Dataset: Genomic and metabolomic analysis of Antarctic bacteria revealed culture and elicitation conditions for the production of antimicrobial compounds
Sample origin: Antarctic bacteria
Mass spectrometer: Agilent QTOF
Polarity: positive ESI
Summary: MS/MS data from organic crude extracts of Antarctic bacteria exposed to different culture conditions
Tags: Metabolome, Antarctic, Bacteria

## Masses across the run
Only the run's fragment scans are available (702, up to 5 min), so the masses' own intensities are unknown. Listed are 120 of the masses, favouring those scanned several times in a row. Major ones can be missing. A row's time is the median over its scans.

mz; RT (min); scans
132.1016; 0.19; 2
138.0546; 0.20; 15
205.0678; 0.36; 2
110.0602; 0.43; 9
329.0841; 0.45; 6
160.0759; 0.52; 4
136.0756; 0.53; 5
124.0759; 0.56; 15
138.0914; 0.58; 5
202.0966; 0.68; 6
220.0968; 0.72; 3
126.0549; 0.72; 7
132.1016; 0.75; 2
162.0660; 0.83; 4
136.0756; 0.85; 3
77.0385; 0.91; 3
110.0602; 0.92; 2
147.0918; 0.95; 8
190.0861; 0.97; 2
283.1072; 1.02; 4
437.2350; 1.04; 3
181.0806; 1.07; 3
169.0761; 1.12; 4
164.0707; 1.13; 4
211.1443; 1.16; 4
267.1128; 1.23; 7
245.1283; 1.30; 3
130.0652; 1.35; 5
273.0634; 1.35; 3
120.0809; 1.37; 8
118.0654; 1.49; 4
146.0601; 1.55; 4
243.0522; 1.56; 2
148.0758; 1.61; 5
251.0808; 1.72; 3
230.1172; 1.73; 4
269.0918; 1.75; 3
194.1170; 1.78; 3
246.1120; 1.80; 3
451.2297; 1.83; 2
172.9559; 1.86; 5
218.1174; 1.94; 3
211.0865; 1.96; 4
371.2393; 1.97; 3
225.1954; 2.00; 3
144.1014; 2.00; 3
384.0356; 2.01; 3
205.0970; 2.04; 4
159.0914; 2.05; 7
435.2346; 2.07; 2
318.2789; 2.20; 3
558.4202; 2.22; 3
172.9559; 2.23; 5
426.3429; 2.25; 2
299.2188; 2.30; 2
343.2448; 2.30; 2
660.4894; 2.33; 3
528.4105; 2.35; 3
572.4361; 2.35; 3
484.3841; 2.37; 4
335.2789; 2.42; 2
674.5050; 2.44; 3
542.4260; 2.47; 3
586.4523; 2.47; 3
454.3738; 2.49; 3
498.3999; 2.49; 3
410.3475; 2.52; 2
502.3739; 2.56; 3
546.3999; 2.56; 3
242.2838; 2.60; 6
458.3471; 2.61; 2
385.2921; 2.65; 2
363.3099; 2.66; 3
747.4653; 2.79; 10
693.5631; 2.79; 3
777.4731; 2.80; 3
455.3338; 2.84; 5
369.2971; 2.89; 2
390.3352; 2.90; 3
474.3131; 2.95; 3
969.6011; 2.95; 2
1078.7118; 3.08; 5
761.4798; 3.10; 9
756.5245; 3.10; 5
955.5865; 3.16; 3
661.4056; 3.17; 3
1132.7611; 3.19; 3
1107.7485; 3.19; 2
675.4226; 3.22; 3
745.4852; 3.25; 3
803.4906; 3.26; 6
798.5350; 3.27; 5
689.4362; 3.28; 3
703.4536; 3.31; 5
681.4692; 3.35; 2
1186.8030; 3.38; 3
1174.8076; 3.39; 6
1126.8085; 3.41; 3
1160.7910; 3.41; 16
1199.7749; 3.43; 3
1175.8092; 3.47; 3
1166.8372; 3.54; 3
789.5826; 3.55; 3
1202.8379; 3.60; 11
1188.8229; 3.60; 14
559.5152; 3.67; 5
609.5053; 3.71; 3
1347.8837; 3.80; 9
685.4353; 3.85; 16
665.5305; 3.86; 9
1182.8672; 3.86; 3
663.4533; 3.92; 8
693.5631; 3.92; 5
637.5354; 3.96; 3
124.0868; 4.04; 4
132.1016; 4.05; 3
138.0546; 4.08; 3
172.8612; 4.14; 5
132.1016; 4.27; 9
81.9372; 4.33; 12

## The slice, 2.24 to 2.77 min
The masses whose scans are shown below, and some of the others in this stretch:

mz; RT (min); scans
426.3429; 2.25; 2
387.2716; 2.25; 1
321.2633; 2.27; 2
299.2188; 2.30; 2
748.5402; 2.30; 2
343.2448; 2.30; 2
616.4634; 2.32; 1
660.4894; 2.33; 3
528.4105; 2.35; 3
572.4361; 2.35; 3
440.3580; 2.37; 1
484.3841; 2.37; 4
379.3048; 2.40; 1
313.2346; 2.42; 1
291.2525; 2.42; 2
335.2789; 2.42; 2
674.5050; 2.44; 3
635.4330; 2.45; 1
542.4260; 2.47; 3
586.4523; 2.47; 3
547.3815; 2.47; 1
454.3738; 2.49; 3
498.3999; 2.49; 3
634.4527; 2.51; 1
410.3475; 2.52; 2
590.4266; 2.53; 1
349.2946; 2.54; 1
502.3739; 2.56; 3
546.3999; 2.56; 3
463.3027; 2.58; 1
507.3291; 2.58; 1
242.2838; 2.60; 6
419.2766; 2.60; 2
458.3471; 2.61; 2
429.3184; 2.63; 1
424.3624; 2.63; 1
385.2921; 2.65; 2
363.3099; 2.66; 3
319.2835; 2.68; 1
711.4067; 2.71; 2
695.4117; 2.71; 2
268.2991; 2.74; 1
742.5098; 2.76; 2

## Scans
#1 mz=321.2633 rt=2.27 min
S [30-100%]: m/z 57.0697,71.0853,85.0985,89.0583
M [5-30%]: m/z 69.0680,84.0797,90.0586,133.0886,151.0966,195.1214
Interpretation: Small ions: 89.0583 C4H9O2+, 84.0797 C5H10N+, 71.0853 C5H11+, 57.0697 C4H9+. Possible markers: 89.0583 (polyethylene glycol unit), 84.0797 (lysine or pipecolate immonium).

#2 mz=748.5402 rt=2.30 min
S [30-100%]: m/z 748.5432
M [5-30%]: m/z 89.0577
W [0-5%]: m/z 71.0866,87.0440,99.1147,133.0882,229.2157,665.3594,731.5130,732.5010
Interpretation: Neutral losses: NH3 to 731.5130. Ion formula probably C36H78NO14+. This scan alone may not settle the call.

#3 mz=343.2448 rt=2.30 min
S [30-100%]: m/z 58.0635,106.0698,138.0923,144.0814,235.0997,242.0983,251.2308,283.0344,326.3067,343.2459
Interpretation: Ion formula C17H36NaO5+; adduct and structure open. Another ion of the same compound would help confirm this. Much of the strong signal is not assigned to this ion.

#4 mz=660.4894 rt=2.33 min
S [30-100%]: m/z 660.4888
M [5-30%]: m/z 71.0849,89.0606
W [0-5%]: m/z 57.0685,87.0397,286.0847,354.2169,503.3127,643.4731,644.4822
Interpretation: Ion formula C32H70NO12+; adduct and structure open. This scan alone may not settle the call.

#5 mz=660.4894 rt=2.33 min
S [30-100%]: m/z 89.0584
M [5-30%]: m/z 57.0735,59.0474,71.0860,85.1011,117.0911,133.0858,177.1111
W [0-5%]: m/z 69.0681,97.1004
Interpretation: Fragment formulas: 89.0584 C4H9O2+, 71.0860 C5H11+. Tentatively CCCCCCCCCCOCCOCCOCCOCCOCCOCCOCCOCCOCCOCCOCCO or a related isomer (C32H66O12, [M+NH4]+). Class: Organooxygen compounds.

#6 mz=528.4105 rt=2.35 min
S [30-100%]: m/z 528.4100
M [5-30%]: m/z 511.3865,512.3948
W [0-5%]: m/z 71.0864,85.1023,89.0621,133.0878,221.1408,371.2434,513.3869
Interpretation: Neutral losses: NH3 to 511.3865. Ion formula probably C26H58NO9+. This scan alone may not settle the call.

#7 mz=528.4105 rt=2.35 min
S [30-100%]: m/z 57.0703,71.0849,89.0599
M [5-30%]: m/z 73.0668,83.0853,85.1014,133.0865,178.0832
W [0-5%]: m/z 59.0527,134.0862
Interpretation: Tentatively CCCCCCCCCCOCCOCCOCCOCCOCCOCCOCCOCCO or a related isomer (C26H54O9, [M+NH4]+). Class: Organooxygen compounds.

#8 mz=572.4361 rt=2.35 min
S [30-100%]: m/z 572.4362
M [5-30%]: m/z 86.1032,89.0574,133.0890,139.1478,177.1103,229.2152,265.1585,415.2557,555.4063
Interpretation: Neutral losses: NH3 to 555.4063. Assigned ions: 555.4063 C28H59O10+, 177.1103 C8H17O4+. Ion formula probably C28H62NO10+.

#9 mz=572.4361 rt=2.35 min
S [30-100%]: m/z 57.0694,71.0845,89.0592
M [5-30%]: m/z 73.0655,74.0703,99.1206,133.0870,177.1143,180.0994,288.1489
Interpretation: Assigned ions: 89.0592 C4H9O2+, 73.0655 C4H9O+, 71.0845 C5H11+, 57.0694 C4H9+. Tentatively CCCCCCCCCCOCCOCCOCCOCCOCCOCCOCCOCCOCCO or a related isomer (C28H58O10, [M+NH4]+).

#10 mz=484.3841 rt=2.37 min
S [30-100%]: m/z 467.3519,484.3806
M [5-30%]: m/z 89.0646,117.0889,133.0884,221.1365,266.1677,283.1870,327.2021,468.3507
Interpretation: Ion formula probably C24H54NO8+. This scan alone may not settle the call.

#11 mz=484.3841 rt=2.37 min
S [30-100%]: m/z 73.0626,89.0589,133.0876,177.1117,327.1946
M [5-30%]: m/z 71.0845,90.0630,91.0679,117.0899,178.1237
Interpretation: Fragments: 178.1237 C11H16NO+, 177.1117 C8H17O4+, 117.0899 C6H13O2+, 89.0589 C4H9O2+, 71.0845 C5H11+. Ion formula probably C24H54NO8+.

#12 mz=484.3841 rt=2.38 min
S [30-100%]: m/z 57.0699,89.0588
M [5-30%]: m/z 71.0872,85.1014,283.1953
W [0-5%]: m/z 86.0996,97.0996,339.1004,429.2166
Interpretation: Assigned ions: 97.0996 C7H13+, 89.0588 C4H9O2+, 85.1014 C6H13+, 57.0699 C4H9+. C24H54NO8+; most likely C24H50O8 as [M+NH4]+. No structure assigned. Class: Organooxygen compounds.
Chance of each structure for C24H50O8 [M+NH4]+: CCCCCCCCCCOCCOCCOCCOCCOCCOCCOCCO, p=0.48; something else, p=0.52

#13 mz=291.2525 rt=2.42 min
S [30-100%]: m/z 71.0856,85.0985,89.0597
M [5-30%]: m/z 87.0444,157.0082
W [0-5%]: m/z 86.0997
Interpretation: Peaks explained: 87.0444 C4H7O2+, 71.0856 C5H11+. Tentatively 2-[2-(2-decoxyethoxy)ethoxy]ethanol, CCCCCCCCCCOCCOCCOCCO or a related isomer (C16H34O4, [M+H]+). Class: Organooxygen compounds.

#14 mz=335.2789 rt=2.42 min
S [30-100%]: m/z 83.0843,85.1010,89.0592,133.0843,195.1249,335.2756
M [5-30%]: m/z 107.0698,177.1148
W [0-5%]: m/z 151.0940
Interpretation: Assigned ions: 85.1010 C6H13+, 83.0843 C6H11+. C18H39O5+; most likely C18H38O5 as [M+H]+. No structure assigned.

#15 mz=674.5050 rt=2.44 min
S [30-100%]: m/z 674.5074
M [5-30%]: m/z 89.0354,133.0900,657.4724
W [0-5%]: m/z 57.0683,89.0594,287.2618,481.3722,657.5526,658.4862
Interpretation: Ion formula C33H72NO12+; adduct and structure open. This scan alone may not settle the call.

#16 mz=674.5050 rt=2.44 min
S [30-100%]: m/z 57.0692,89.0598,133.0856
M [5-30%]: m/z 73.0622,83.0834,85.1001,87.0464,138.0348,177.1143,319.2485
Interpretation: Ion formula C33H72NO12+; adduct and structure open.

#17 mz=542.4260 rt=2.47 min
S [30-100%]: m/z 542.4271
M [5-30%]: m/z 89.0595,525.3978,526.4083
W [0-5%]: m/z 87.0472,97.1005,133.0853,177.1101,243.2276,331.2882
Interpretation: Assigned ions: 525.3978 C27H57O9+, 89.0595 C4H9O2+. C27H60NO9+; most likely C27H56O9 as [M+NH4]+. No structure assigned.
Chance of each structure for C27H56O9 [M+NH4]+: CCCCCCCCCCCOCCOCCOCCOCCOCCOCCOCCOCCO, p=0.47; something else, p=0.53

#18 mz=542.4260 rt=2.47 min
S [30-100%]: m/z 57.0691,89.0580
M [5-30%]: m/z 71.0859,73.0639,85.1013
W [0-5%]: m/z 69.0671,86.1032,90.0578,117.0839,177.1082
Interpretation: Assigned product ions: 89.0580 C4H9O2+, 85.1013 C6H13+, 73.0639 C4H9O+, 71.0859 C5H11+, 57.0691 C4H9+. Tentatively CCCCCCCCCCCOCCOCCOCCOCCOCCOCCOCCOCCO or a related isomer (C27H56O9, [M+NH4]+).

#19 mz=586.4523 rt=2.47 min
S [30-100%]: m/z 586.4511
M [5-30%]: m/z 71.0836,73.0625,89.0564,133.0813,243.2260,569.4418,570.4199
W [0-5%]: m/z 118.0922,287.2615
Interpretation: Ion formula C29H64NO10+; adduct and structure open. This scan alone may not settle the call.

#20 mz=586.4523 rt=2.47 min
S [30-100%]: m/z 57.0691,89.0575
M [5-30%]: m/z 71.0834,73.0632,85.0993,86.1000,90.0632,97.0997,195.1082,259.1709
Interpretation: Assigned product ions: 97.0997 C7H13+, 85.0993 C6H13+, 73.0632 C4H9O+, 57.0691 C4H9+. Ion formula probably C29H64NO10+. Much of the strong signal is not assigned to this ion.

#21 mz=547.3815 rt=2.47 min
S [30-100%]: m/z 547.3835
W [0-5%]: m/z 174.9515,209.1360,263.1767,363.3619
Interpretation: Comes out with scan 18, and together they fit one molecule, C27H56O9, as [M+NH4]+ there and [M+Na]+ here. Tentatively CCCCCCCCCCCOCCOCCOCCOCCOCCOCCOCCOCCO or a related isomer (C27H56O9, [M+Na]+). Class: Organooxygen compounds. Another ion of the same compound would help confirm this.

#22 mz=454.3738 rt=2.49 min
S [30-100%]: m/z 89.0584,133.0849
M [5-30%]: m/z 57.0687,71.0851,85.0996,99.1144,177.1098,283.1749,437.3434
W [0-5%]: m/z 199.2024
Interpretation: C23H52NO7+; most likely C23H48O7 as [M+NH4]+. No structure assigned. This scan alone may not settle the call.
Chance of each structure for C23H48O7 [M+NH4]+: CCCCCCCCCCCOCCOCCOCCOCCOCCOCCO, p=0.19; something else, p=0.81

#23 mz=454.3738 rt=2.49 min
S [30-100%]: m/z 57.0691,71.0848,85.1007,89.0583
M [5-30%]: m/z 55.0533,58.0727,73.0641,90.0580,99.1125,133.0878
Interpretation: Peaks explained: 89.0583 C4H9O2+, 85.1007 C6H13+, 73.0641 C4H9O+, 71.0848 C5H11+, 57.0691 C4H9+, 55.0533 C4H7+. Tentatively CCCCCCCCCCCOCCOCCOCCOCCOCCOCCO or a related isomer (C23H48O7, [M+NH4]+).

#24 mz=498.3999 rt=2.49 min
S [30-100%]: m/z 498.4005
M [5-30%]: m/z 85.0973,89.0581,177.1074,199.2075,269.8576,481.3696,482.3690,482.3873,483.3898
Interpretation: Ion formula C25H56NO8+; adduct and structure open. This scan alone may not settle the call.

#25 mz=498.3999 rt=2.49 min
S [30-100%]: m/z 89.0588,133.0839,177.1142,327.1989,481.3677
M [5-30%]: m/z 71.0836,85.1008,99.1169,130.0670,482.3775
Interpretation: Fragments: 133.0839 C6H13O3+, 89.0588 C4H9O2+. Ion formula C25H56NO8+; adduct and structure open.

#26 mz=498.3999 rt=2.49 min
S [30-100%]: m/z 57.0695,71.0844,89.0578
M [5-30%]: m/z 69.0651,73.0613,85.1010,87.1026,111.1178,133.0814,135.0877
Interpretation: Assigned product ions: 89.0578 C4H9O2+, 71.0844 C5H11+, 57.0695 C4H9+. Tentatively CCCCCCCCCCCOCCOCCOCCOCCOCCOCCOCCO or a related isomer (C25H52O8, [M+NH4]+). Class: Organooxygen compounds.
Chance of each structure for C25H52O8 [M+NH4]+: CCCCCCCCCCCOCCOCCOCCOCCOCCOCCOCCO, p=0.35; CCCCCCCCOCCOCCOCCOCCOCCOCCOCCOC(C)C, p=0.04; something else, p=0.61

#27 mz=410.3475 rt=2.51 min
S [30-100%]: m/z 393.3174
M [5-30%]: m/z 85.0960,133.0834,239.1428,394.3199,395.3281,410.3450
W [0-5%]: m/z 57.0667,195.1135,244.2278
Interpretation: Ion formula C21H48NO6+; adduct and structure open. Another ion of the same compound would help confirm this.

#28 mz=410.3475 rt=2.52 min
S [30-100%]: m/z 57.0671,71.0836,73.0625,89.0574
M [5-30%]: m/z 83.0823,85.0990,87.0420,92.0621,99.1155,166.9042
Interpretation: Ion formula C21H48NO6+; adduct and structure open. Another ion of the same compound would help confirm this. Much of the strong signal is not assigned to this ion.

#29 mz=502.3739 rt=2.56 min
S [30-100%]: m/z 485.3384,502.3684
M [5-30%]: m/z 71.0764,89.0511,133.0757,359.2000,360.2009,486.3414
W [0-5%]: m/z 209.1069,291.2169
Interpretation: Ion formula probably C27H52NO7+. This scan alone may not settle the call.

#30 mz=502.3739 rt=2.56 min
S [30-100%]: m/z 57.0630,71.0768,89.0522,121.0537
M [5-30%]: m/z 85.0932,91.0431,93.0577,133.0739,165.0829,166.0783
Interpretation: Ion formula probably C27H52NO7+. This scan alone may not settle the call. Much of the strong signal is not assigned to this ion.

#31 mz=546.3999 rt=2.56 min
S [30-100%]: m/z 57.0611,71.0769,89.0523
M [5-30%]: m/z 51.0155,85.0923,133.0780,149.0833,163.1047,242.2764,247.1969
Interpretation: Ion formula probably C29H56NO8+. This scan alone may not settle the call. Much of the strong signal is not assigned to this ion.

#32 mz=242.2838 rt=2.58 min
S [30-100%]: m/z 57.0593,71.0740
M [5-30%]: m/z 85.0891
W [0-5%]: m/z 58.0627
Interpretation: Ion formula C16H36N+; adduct and structure open. This scan alone may not settle the call. Much of the strong signal is not assigned to this ion.

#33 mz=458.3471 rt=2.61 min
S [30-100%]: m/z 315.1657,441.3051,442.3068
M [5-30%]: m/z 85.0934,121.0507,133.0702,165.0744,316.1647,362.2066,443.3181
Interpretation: Ion formula probably C25H48NO6+. Another ion of the same compound would help confirm this.

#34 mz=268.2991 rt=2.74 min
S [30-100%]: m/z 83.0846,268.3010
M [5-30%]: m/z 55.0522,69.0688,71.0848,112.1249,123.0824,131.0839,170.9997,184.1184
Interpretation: Assigned ions: 83.0846 C6H11+, 71.0848 C5H11+, 69.0688 C5H9+. Ion formula C18H38N+; adduct and structure open.

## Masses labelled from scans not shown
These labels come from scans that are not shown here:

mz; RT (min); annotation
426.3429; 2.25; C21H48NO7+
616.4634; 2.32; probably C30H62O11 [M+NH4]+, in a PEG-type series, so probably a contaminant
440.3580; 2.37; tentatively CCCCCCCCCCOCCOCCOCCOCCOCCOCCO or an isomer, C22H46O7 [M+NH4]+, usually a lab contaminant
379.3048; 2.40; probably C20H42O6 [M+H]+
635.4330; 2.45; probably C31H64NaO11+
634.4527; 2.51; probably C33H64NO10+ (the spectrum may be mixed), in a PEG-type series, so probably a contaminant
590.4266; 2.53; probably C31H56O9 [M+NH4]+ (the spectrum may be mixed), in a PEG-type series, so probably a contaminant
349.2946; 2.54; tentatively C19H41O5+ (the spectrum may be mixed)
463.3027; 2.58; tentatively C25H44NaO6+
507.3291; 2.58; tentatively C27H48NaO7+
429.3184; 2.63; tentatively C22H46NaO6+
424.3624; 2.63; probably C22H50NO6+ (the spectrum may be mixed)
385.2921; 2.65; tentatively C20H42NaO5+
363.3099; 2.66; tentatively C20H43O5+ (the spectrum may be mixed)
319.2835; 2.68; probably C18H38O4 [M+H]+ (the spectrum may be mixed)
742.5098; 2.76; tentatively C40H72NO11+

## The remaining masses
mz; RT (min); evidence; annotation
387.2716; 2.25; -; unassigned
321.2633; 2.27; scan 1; unassigned
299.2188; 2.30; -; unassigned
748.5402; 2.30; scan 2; tentatively C36H78NO14+
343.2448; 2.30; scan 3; probably C17H36NaO5+ (the spectrum may be mixed)
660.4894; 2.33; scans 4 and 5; tentatively CCCCCCCCCCOCCOCCOCCOCCOCCOCCOCCOCCOCCOCCOCCO or an isomer, C32H66O12 [M+NH4]+, usually a lab contaminant
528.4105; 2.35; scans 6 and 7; tentatively CCCCCCCCCCOCCOCCOCCOCCOCCOCCOCCOCCO or an isomer, C26H54O9 [M+NH4]+, usually a lab contaminant
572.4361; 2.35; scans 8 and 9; tentatively CCCCCCCCCCOCCOCCOCCOCCOCCOCCOCCOCCOCCO or an isomer, C28H58O10 [M+NH4]+, usually a lab contaminant
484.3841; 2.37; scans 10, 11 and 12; probably C24H50O8 [M+NH4]+, in a PEG-type series, so probably a contaminant
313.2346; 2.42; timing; probably [M+Na]+ of the molecule that gives 291.2525 (tentatively 2-[2-(2-decoxyethoxy)ethoxy]ethanol or an isomer), usually a lab contaminant
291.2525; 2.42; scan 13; tentatively 2-[2-(2-decoxyethoxy)ethoxy]ethanol or an isomer, C16H34O4 [M+H]+, usually a lab contaminant
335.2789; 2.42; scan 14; probably C18H38O5 [M+H]+
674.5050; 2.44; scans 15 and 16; probably C33H72NO12+
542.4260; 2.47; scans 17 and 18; tentatively CCCCCCCCCCCOCCOCCOCCOCCOCCOCCOCCOCCO or an isomer, C27H56O9 [M+NH4]+, usually a lab contaminant
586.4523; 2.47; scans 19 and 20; probably C29H64NO10+, in a PEG-type series, so probably a contaminant
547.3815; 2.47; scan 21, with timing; probably [M+Na]+ of the molecule that gives 542.4260 (tentatively CCCCCCCCCCCOCCOCCOCCOCCOCCOCCOCCOCCO or an isomer), usually a lab contaminant
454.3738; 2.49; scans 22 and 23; tentatively CCCCCCCCCCCOCCOCCOCCOCCOCCOCCO or an isomer, C23H48O7 [M+NH4]+, usually a lab contaminant
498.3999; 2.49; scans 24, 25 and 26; tentatively CCCCCCCCCCCOCCOCCOCCOCCOCCOCCOCCO or an isomer, C25H52O8 [M+NH4]+, usually a lab contaminant
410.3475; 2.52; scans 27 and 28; probably C21H48NO6+, in a PEG-type series, so probably a contaminant
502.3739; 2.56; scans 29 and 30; tentatively C27H52NO7+, in a PEG-type series, so probably a contaminant
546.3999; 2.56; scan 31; tentatively C29H56NO8+ (the spectrum may be mixed), in a PEG-type series, so probably a contaminant
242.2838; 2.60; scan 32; probably C16H36N+ (the spectrum may be mixed)
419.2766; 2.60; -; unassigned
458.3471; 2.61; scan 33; tentatively C25H48NO6+, in a PEG-type series, so probably a contaminant
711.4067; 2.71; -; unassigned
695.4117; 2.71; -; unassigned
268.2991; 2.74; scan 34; C18H38N+

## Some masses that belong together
- At 2.42 min, 2 masses probably come from one molecule, tentatively 2-[2-(2-decoxyethoxy)ethoxy]ethanol or an isomer (C16H34O4), usually a lab contaminant: 291.2525 [M+H]+ and 313.2346 [M+Na]+.
- At 2.47 min, 2 masses probably come from one molecule, tentatively CCCCCCCCCCCOCCOCCOCCOCCOCCOCCOCCOCCO or an isomer (C27H56O9), usually a lab contaminant: 542.4260 [M+NH4]+ and 547.3815 [M+Na]+.